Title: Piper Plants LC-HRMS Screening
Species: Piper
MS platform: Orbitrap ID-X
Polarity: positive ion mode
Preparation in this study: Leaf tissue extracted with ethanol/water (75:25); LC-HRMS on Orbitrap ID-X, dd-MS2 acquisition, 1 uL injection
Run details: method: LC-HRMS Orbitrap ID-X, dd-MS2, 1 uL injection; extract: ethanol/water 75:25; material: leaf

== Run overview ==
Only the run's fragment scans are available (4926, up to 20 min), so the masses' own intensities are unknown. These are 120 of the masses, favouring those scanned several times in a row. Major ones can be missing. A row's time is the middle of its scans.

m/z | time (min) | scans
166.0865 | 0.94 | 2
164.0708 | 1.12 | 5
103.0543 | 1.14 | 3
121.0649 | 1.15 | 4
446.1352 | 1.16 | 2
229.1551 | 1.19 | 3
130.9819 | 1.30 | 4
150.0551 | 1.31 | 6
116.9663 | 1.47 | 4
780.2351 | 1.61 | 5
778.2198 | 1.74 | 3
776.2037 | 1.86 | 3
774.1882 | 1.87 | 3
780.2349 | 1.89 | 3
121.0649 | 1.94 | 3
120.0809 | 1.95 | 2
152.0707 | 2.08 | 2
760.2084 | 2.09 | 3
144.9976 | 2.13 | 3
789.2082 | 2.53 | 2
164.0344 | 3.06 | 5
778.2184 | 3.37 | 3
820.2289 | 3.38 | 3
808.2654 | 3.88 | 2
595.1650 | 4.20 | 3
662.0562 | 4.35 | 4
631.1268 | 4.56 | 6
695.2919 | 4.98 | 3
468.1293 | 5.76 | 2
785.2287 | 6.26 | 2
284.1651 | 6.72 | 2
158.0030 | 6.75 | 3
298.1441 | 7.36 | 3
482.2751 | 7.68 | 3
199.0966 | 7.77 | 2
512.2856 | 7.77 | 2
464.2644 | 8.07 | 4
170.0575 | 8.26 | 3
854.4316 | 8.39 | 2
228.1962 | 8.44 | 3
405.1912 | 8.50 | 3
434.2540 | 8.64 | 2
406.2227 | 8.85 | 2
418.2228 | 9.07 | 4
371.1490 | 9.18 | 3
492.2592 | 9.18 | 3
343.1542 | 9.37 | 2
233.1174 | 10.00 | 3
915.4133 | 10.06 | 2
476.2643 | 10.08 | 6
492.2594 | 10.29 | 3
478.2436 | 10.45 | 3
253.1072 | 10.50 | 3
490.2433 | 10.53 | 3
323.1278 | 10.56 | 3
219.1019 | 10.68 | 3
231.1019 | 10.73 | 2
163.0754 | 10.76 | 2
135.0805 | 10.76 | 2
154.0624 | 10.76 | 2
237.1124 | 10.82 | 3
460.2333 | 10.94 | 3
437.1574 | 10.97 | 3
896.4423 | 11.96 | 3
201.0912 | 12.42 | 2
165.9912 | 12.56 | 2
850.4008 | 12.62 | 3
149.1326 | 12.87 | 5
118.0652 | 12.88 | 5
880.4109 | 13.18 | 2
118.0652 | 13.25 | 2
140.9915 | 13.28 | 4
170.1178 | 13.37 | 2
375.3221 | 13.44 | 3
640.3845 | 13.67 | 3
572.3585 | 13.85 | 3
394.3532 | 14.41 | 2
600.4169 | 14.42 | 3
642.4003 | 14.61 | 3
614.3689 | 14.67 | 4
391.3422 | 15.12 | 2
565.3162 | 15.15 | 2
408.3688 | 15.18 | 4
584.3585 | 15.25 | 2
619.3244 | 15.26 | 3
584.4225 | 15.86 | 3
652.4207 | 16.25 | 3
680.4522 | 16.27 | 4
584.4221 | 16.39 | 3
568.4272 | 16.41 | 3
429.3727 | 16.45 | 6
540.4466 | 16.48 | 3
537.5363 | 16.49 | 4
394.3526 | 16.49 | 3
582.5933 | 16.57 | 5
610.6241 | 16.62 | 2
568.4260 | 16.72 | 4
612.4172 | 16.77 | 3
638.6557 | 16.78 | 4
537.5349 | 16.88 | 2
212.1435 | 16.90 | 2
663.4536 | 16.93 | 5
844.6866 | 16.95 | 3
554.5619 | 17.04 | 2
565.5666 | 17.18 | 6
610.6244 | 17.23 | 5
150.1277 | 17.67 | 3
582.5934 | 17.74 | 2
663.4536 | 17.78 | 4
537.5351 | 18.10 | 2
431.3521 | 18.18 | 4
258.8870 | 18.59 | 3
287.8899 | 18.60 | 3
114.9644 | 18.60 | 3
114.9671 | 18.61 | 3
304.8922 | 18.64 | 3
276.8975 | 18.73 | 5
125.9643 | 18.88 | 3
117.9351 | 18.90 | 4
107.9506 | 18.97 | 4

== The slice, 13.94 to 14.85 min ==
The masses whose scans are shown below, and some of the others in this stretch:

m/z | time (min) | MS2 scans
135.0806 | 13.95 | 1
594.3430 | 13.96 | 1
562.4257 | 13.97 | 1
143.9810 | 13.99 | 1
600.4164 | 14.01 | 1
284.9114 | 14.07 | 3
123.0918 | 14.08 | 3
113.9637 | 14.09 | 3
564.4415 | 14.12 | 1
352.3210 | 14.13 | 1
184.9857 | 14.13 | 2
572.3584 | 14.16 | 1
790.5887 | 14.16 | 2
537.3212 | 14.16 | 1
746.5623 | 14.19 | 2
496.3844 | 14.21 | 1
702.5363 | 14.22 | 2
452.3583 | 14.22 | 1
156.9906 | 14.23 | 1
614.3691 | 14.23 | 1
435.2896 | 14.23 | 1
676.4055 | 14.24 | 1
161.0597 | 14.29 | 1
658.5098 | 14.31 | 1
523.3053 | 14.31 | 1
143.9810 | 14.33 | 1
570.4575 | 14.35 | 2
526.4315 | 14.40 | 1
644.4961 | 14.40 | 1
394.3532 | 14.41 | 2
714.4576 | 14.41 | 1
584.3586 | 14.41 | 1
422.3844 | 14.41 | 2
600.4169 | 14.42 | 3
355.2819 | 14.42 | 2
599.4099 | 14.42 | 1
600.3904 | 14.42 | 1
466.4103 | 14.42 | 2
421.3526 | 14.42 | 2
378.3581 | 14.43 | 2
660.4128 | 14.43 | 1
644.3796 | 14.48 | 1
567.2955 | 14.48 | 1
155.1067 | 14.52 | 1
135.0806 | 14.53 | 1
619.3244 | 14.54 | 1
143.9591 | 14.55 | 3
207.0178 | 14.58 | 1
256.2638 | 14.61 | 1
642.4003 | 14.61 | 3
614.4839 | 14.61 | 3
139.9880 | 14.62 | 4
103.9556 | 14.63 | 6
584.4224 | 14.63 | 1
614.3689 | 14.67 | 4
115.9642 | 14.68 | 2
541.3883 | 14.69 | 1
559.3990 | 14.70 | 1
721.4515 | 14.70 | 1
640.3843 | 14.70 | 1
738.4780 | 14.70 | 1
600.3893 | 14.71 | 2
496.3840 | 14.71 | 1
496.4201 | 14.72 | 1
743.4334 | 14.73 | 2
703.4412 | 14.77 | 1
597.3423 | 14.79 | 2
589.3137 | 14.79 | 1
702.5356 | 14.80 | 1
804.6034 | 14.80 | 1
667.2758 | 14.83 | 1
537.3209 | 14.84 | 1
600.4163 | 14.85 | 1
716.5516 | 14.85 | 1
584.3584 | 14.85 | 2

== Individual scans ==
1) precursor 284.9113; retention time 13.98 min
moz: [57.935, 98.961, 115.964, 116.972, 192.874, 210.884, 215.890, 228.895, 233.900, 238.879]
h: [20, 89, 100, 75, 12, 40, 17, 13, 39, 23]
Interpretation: Reads as inorganic or metal-containing ion. (p = 0.80)

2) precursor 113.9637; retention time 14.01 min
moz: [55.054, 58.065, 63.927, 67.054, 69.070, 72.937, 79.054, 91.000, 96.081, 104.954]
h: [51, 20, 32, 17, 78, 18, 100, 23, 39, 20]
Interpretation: Formula: undetermined. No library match.

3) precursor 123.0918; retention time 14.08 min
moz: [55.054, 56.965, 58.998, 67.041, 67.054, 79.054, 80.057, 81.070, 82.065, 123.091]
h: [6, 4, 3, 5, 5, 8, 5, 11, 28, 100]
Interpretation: Ranked ion formulas (unconfirmed): C7H11N2+ 0.76. Top candidate: [M+H]+ of C7H10N2. Under C7H11N2+: fragment formulas: 82.065 C5H8N+, 81.070 C6H9+, 79.054 C6H7+, 67.054 C5H7+, 55.054 C4H7+. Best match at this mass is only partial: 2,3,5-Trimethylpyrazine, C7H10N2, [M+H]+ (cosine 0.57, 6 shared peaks).

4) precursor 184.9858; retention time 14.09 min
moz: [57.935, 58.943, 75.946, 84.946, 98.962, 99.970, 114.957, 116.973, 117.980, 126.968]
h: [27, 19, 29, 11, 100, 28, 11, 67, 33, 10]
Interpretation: Reads as inorganic or metal-containing ion. (p = 0.80)

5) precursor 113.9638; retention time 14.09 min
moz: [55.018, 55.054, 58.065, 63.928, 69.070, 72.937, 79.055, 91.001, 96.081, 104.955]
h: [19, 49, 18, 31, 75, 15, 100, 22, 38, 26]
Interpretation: Formula: undetermined. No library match.

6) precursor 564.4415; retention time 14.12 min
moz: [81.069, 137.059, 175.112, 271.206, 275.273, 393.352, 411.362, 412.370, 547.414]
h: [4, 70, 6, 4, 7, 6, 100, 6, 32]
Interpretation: Tentative composition C37H58NO3+. (p = 0.79).
Peaks: 547.414 = C37H55O3+ (loss of NH3) | 411.362 = C29H47O+ (loss of C8H11NO2) | 393.352 = C29H45+ (loss of C8H13NO3) | 275.273 = C20H35+ | 271.206 = C19H27O+ | 175.112 = C12H15O+ | 137.059 = C8H9O2+ | 81.069 = C6H9+

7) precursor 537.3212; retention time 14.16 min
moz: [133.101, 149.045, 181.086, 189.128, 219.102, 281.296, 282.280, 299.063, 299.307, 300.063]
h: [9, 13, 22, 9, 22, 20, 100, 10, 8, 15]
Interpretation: Fragments with one fitting formula: 133.101 C10H13+. Formula: undetermined. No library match.

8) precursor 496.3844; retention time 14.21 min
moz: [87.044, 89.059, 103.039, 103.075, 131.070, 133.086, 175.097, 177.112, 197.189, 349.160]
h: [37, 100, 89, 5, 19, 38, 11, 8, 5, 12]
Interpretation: Ion C25H54NO8+, likely [M+NH4]+ of C25H50O8; structure open. (p = 0.95). Class: Carboxylic acids and derivatives.
Peaks: 197.189 = C13H25O+ | 177.112 = C8H17O4+ | 175.097 = C8H15O4+ | 133.086 = C6H13O3+ | 131.070 = C6H11O3+ | 103.075 = C5H11O2+ | 103.039 = C4H7O3+ | 89.059 = C4H9O2+ | 87.044 = C4H7O2+
Ranked candidates for C25H50O8 [M+NH4]+: 7% CCCCCCCCCCCCCOCCOCCOCCOCCOCCOCC(=O)O | 3% CCCCCCCCCCCCCOC(=O)COCCOCCOCCOCCOCCO (in silico) | 90% not listed

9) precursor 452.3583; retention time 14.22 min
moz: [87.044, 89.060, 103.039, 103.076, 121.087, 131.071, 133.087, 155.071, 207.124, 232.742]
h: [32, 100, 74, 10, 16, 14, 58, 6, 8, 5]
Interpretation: Ion C23H50NO7+, likely [M+NH4]+ of C23H46O7; structure open. (p = 0.93).
Peaks: 133.087 = C6H13O3+ | 121.087 = C5H13O3+ | 103.076 = C5H11O2+ | 103.039 = C4H7O3+ | 89.060 = C4H9O2+ | 87.044 = C4H7O2+
Ranked candidates for C23H46O7 [M+NH4]+: 11% C=CCCCCCCCCCOCCOCCOCCOCCOCCOCCO | 5% CCCCCCCCCCCCC(=O)OCCOCCOCCOCCOCCO (in silico) | 84% not listed

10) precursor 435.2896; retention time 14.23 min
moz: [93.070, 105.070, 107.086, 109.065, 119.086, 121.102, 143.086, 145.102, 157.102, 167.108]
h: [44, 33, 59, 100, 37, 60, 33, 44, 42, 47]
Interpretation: Fragments with one fitting formula: 93.070 C7H9+. Formula: undetermined. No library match.

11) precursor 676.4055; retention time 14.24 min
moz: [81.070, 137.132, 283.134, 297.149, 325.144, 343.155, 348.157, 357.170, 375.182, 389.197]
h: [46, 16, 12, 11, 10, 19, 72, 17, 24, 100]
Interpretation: Fragments with one fitting formula: 137.132 C10H17+, 81.070 C6H9+. Formula: undetermined. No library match.

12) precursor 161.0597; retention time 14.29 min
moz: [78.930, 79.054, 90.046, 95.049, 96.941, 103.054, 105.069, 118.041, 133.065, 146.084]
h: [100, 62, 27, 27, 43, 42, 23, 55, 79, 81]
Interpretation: Ion formula C10H9O2+; adduct and structure open. (p = 1.00). Class: Cinnamic acids and derivatives.
Peaks: 133.065 = C9H9O+ (loss of CO) | 118.041 = C8H6O+• | 105.069 = C8H9+ (loss of C2O2) | 103.054 = C8H7+ (loss of C2H2O2) | 95.049 = C6H7O+ (loss of C4H2O) | 90.046 = C7H6+• | 79.054 = C6H7+ (loss of C4H2O2)

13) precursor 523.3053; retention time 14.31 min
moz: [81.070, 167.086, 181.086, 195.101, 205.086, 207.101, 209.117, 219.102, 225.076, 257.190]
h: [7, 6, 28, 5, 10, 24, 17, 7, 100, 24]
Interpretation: Ranked ion formulas (unconfirmed): C32H43O6+ 0.83. Under C32H43O6+: fragments: 257.190 C18H25O+, 225.076 C11H13O5+, 219.102 C13H15O3+, 209.117 C12H17O3+, 207.101 C12H15O3+, 205.086 C12H13O3+, 195.101 C11H15O3+, 181.086 C10H13O3+, 167.086 C13H11+, 81.070 C6H9+. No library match.

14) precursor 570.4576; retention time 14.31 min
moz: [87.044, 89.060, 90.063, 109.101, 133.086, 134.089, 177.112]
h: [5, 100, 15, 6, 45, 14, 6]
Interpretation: Ion C29H64NO9+, likely [M+NH4]+ of C29H60O9; structure open. (p = 0.93). Class: Organooxygen compounds.
Peaks: 177.112 = C8H17O4+ | 133.086 = C6H13O3+ | 109.101 = C8H13+ | 89.060 = C4H9O2+ | 87.044 = C4H7O2+
Ranked candidates for C29H60O9 [M+NH4]+: 26% CCCCCCCCCCCC(C)OCCOCCOCCOCCOCCOCCOCCOCCO | 14% CCCCCCCCCCCCCOCCOCCOCCOCCOCCOCCOCCOCCO | 4% CCCCCCCCCCC(CC)OCCOCCOCCOCCOCCOCCOCCOCCO (in silico) | 3% CCCCCCC(CCCCCC)OCCOCCOCCOCCOCCOCCOCCOCCO (in silico) | 53% not listed

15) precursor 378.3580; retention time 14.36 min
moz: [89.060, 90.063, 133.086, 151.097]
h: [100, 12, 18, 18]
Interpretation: Ion C21H48NO4+, likely [M+NH4]+ of C21H44O4; structure open. (p = 0.98). Class: Organooxygen compounds.
Peaks: 151.097 = C6H15O4+
Ranked candidates for C21H44O4 [M+NH4]+: 48% 2-[2-(2-pentadecoxyethoxy)ethoxy]ethanol, CCCCCCCCCCCCCCCOCCOCCOCCO | 52% not listed

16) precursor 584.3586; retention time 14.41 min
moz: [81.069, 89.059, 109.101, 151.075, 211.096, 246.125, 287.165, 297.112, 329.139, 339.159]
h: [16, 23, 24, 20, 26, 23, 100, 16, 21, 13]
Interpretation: Tentative composition C34H50NO7+. (p = 0.59).
Peaks: 339.159 = C21H23O4+ | 329.139 = C19H21O5+ | 297.112 = C18H17O4+ | 287.165 = C18H23O3+ | 246.125 = C15H18O3+• | 211.096 = C11H15O4+ | 151.075 = C9H11O2+ | 109.101 = C8H13+ | 81.069 = C6H9+

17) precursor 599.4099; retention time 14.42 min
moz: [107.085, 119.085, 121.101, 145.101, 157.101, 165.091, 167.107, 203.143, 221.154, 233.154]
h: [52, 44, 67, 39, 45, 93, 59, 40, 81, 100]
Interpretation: Ion formula C40H55O4+; adduct and structure open. (p = 0.99). Class: Prenol lipids.
Peaks: 233.154 = C15H21O2+ | 221.154 = C14H21O2+ | 203.143 = C14H19O+ | 167.107 = C10H15O2+ | 165.091 = C10H13O2+ | 157.101 = C12H13+ | 145.101 = C11H13+ | 121.101 = C9H13+ | 119.085 = C9H11+ | 107.085 = C8H11+

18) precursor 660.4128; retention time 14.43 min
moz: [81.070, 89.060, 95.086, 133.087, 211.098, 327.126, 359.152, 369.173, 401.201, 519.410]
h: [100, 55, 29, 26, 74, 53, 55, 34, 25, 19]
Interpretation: Fragments with one fitting formula: 81.070 C6H9+. Formula: undetermined. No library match.

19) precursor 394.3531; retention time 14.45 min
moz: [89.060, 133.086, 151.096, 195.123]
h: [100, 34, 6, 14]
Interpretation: Ion C21H48NO5+, likely [M+NH4]+ of C21H44O5; structure open. (p = 0.97). Class: Organooxygen compounds.
Peaks: 195.123 = C8H19O5+ (loss of C13H29N) | 151.096 = C6H15O4+
Ranked candidates for C21H44O5 [M+NH4]+: 13% 2-[2-[2-(2-tridecoxyethoxy)ethoxy]ethoxy]ethanol, CCCCCCCCCCCCCOCCOCCOCCOCCO | 6% 2-[2-[2-(2-tridecan-7-yloxyethoxy)ethoxy]ethoxy]ethanol, CCCCCCC(CCCCCC)OCCOCCOCCOCCO | 4% CCCCCCCCCCCC(C)OCCOCCOCCOCCO (in silico) | 77% not listed

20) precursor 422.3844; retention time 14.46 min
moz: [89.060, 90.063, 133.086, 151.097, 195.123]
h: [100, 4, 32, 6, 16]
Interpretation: Ion C23H52NO5+, likely [M+NH4]+ of C23H48O5; structure open. (p = 0.94). Class: Organooxygen compounds.
Peaks: 195.123 = C8H19O5+ | 151.097 = C6H15O4+
Ranked candidates for C23H48O5 [M+NH4]+: 52% 2-[2-[2-(2-pentadecoxyethoxy)ethoxy]ethoxy]ethanol, CCCCCCCCCCCCCCCOCCOCCOCCOCCO | 48% not listed

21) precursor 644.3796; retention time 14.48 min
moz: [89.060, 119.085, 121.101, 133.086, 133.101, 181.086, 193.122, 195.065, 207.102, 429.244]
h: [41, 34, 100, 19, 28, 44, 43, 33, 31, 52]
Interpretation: Tentative composition C36H54NO9+. (p = 0.58).
Peaks: 207.102 = C12H15O3+ | 195.065 = C10H11O4+ | 193.122 = C12H17O2+ | 181.086 = C10H13O3+ | 133.101 = C10H13+ | 121.101 = C9H13+ | 119.085 = C9H11+
Ranked candidates for C36H53NO9 [M+H]+: 31% Ganefromycin epsilon, CC=CC=CC1OC(O)(C(C)C(=O)NCC=CC=C(C)C(OC)C(C)C2CC(O)C(C=CC=CC=CC(=O)O)O2)CC(O)C1(C)C | 69% not listed

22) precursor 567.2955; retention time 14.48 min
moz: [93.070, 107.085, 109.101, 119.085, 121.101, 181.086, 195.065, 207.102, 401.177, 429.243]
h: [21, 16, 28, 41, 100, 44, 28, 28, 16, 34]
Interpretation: Tentative composition C33H43O8+. (p = 0.84).
Peaks: 429.243 = C29H33O3+ (loss of C4H10O5) | 207.102 = C12H15O3+ | 195.065 = C10H11O4+ | 181.086 = C10H13O3+ | 121.101 = C9H13+ | 119.085 = C9H11+ | 109.101 = C8H13+ | 107.085 = C8H11+ | 93.070 = C7H9+

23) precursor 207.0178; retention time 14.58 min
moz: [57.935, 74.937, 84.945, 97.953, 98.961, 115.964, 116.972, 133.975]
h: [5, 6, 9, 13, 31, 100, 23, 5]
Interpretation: Reads as inorganic or metal-containing ion. (p = 0.80)

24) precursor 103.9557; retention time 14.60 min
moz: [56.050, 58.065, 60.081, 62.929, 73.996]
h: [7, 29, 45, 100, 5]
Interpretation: Formula: undetermined. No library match.

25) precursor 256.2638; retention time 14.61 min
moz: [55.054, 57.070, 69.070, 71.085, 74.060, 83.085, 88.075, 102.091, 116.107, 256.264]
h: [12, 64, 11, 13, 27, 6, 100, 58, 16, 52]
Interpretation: Level 2: Palmitamide | C16H33NO | [M+H]+ | CCCCCCCCCCCCCCCC(N)=O In shorthand, FA 16:0 amide. The spectrum does not place double bonds or branches. Class: Fatty Acyls.
Peaks: 256.264 = precursor | 116.107 = C6H14NO+ (loss of C10H20) | 102.091 = C5H12NO+ (loss of C11H22) | 88.075 = C4H10NO+ (loss of C12H24) | 83.085 = C6H11+ (loss of C10H23NO) | 74.060 = C3H8NO+ (loss of C13H26) | 71.085 = C5H11+ (loss of C11H23NO) | 69.070 = C5H9+ (loss of C11H25NO) | 57.070 = C4H9+ (loss of C12H25NO) | 55.054 = C4H7+

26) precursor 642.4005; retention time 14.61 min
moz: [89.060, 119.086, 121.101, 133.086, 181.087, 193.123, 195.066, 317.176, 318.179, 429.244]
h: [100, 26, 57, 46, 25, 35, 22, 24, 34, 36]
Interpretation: Tentative composition C37H56NO8+. (p = 0.57).
Peaks: 195.066 = C10H11O4+ | 193.123 = C12H17O2+ | 181.087 = C10H13O3+ | 121.101 = C9H13+ | 119.086 = C9H11+

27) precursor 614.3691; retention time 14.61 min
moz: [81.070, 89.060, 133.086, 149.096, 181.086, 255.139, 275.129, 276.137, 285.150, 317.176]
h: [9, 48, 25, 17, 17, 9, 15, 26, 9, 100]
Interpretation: Tentative composition C35H52NO8+.

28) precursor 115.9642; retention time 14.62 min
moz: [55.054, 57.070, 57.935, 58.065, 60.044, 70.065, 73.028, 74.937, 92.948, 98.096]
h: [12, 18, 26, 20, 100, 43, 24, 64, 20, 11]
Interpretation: Probably not a sample metabolite as such: nickel adduct ion, NiC2H4NO+. A better scan would help confirm this. (p = 0.85)

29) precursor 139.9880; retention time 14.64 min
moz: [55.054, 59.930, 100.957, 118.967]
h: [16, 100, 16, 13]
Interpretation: Reads as inorganic or metal-containing ion. A better scan would help confirm this. (p = 0.78)

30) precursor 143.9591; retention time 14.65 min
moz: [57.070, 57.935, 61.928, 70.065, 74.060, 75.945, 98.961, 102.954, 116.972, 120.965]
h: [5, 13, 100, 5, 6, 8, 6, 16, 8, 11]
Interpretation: Reads as inorganic or metal-containing ion. (p = 0.80)

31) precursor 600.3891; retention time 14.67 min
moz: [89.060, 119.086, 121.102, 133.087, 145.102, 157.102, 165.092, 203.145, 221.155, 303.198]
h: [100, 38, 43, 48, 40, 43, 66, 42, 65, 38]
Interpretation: Fragments with one fitting formula: 89.060 C4H9O2+. Formula: undetermined. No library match.

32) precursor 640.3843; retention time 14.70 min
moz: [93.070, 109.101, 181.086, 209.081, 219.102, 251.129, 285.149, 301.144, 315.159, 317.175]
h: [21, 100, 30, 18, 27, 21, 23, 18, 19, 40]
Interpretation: Tentative composition C37H54NO8+. (p = 0.57).
Peaks: 317.175 = C19H25O4+ | 315.159 = C19H23O4+ | 301.144 = C18H21O4+ | 285.149 = C18H21O3+ | 219.102 = C13H15O3+ | 209.081 = C11H13O4+ | 181.086 = C10H13O3+ | 109.101 = C8H13+ | 93.070 = C7H9+

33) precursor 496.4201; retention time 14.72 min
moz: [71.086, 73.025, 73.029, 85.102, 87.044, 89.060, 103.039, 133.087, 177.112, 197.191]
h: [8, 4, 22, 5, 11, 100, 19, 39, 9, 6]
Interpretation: [M+NH4]+ of C26H54O7; a weak lead is 3,6,9,12,15,18-Hexaoxadotriacontan-1-ol, CCCCCCCCCCCCCCOCCOCCOCCOCCOCCOCCO or something close to it. (p = 0.51). Class: Organooxygen compounds.
Peaks: 103.039 = C4H7O3+ | 87.044 = C4H7O2+ | 85.102 = C6H13+ | 73.029 = C3H5O2+ | 71.086 = C5H11+
Ranked candidates for C26H54O7 [M+NH4]+: 27% 3,6,9,12,15,18-Hexaoxadotriacontan-1-ol, CCCCCCCCCCCCCCOCCOCCOCCOCCOCCOCCO | 73% not listed

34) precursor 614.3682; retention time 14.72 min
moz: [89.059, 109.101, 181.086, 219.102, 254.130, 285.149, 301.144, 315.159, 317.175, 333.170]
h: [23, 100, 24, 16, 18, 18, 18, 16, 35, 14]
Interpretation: Fragments with one fitting formula: 109.101 C8H13+, 89.059 C4H9O2+. Formula: undetermined. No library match.

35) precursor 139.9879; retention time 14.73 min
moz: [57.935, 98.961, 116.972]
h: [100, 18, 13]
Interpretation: Reads as inorganic or metal-containing ion. (p = 0.80)

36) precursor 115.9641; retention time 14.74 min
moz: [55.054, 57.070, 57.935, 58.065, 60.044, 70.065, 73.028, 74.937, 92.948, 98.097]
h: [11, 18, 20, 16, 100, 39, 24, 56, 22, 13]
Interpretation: Probably not a sample metabolite as such: nickel adduct ion, NiC2H4NO+. A better scan would help confirm this. (p = 0.85)

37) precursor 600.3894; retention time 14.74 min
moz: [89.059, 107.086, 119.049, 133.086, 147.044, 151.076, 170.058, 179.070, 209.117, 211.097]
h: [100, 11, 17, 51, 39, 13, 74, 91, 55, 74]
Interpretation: Tentative composition C35H54NO7+. (p = 0.57).
Peaks: 211.097 = C11H15O4+ | 209.117 = C12H17O3+ | 179.070 = C10H11O3+ | 170.058 = C8H10O4+• | 151.076 = C9H11O2+ | 147.044 = C9H7O2+ | 119.049 = C8H7O+ | 107.086 = C8H11+

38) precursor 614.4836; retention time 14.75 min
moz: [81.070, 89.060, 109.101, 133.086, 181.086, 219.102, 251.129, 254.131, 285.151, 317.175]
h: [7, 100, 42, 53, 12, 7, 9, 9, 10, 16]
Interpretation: Tentative composition C31H68NO10+. (p = 0.58).
Peaks: 251.129 = C14H19O4+ | 219.102 = C13H15O3+ | 181.086 = C10H13O3+ | 133.086 = C6H13O3+ | 109.101 = C8H13+ | 89.060 = C4H9O2+ | 81.070 = C6H9+
Ranked candidates for C31H64O10 [M+NH4]+: 20% CCCCCCCCCCCCCOCCOCCOCCOCCOCCOCCOCCOCCOCCO | 80% not listed

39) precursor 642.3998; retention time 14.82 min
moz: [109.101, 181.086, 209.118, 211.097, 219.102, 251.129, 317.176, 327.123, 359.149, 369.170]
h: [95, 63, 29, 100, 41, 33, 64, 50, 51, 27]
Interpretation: Fragments with one fitting formula: 109.101 C8H13+. Formula: undetermined. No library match.

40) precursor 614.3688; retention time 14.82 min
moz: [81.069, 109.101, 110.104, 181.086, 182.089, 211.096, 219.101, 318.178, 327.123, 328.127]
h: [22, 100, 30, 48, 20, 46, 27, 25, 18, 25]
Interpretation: Tentative composition C35H52NO8+. (p = 0.57).
Peaks: 327.123 = C19H19O5+ | 219.101 = C13H15O3+ | 211.096 = C11H15O4+ | 181.086 = C10H13O3+ | 109.101 = C8H13+ | 81.069 = C6H9+

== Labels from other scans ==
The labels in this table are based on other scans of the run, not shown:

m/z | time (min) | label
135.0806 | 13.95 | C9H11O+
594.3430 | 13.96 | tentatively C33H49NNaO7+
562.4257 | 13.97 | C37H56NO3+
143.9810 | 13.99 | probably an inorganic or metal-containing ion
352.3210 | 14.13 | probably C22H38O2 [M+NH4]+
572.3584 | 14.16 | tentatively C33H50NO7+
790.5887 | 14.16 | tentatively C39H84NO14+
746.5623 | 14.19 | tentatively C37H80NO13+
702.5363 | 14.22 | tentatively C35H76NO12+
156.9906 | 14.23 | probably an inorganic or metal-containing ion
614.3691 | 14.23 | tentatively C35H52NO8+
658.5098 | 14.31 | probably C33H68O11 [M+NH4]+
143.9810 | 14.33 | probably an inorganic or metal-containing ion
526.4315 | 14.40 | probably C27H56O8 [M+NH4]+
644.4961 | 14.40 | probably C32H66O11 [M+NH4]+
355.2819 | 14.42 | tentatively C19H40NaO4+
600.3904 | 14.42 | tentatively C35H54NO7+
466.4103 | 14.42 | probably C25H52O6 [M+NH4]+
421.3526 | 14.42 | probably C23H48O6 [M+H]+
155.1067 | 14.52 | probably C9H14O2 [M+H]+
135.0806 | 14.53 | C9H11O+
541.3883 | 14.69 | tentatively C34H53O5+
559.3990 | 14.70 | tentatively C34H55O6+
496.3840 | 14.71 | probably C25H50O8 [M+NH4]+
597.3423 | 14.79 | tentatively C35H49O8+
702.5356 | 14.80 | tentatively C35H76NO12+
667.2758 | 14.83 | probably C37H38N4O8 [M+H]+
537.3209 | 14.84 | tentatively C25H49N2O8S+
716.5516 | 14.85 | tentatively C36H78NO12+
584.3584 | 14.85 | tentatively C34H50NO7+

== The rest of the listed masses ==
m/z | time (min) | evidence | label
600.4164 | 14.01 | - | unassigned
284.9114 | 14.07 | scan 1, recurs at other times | probably an inorganic or metal-containing ion (perhaps background, or a peak's tail)
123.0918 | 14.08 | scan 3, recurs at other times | unassigned (perhaps background, or a peak's tail)
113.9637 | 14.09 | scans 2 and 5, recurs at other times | unassigned (perhaps background, or a peak's tail)
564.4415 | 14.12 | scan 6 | tentatively C37H58NO3+
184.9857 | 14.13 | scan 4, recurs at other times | probably an inorganic or metal-containing ion (perhaps background, or a peak's tail)
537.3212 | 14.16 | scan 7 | unassigned
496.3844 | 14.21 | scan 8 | probably C25H50O8 [M+NH4]+
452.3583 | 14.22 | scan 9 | probably C23H46O7 [M+NH4]+
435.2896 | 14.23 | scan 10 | unassigned
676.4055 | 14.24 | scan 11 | unassigned
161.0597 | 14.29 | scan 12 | C10H9O2+
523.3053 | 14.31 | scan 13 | unassigned
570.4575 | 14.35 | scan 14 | probably C29H60O9 [M+NH4]+
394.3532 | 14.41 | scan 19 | probably C21H44O5 [M+NH4]+
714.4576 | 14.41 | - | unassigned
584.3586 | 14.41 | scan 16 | tentatively C34H50NO7+
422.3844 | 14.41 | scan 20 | probably C23H48O5 [M+NH4]+
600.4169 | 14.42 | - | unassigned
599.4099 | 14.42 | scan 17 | C40H55O4+
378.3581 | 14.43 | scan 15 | probably C21H44O4 [M+NH4]+
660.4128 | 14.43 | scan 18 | unassigned
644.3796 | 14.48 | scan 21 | tentatively C36H54NO9+
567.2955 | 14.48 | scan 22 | tentatively C33H43O8+
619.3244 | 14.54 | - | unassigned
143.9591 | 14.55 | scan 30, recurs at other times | probably an inorganic or metal-containing ion (perhaps background, or a peak's tail)
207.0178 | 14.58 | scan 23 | probably an inorganic or metal-containing ion
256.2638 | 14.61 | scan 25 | putatively Palmitamide or an isomer, C16H33NO [M+H]+, usually a lab contaminant
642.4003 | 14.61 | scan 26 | tentatively C37H56NO8+
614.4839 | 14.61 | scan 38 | tentatively C31H68NO10+
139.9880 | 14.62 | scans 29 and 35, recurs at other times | probably an inorganic or metal-containing ion (perhaps background, or a peak's tail)
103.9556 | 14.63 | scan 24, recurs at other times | unassigned (perhaps background, or a peak's tail)
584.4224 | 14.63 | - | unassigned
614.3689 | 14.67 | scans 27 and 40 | tentatively C35H52NO8+
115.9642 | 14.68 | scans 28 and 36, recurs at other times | probably a nickel adduct ion (perhaps background, or a peak's tail)
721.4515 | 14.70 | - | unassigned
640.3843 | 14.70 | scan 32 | tentatively C37H54NO8+
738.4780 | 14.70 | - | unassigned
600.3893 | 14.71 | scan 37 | tentatively C35H54NO7+
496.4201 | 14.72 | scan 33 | tentatively 3,6,9,12,15,18-Hexaoxadotriacontan-1-ol or an isomer, C26H54O7 [M+NH4]+, usually a lab contaminant
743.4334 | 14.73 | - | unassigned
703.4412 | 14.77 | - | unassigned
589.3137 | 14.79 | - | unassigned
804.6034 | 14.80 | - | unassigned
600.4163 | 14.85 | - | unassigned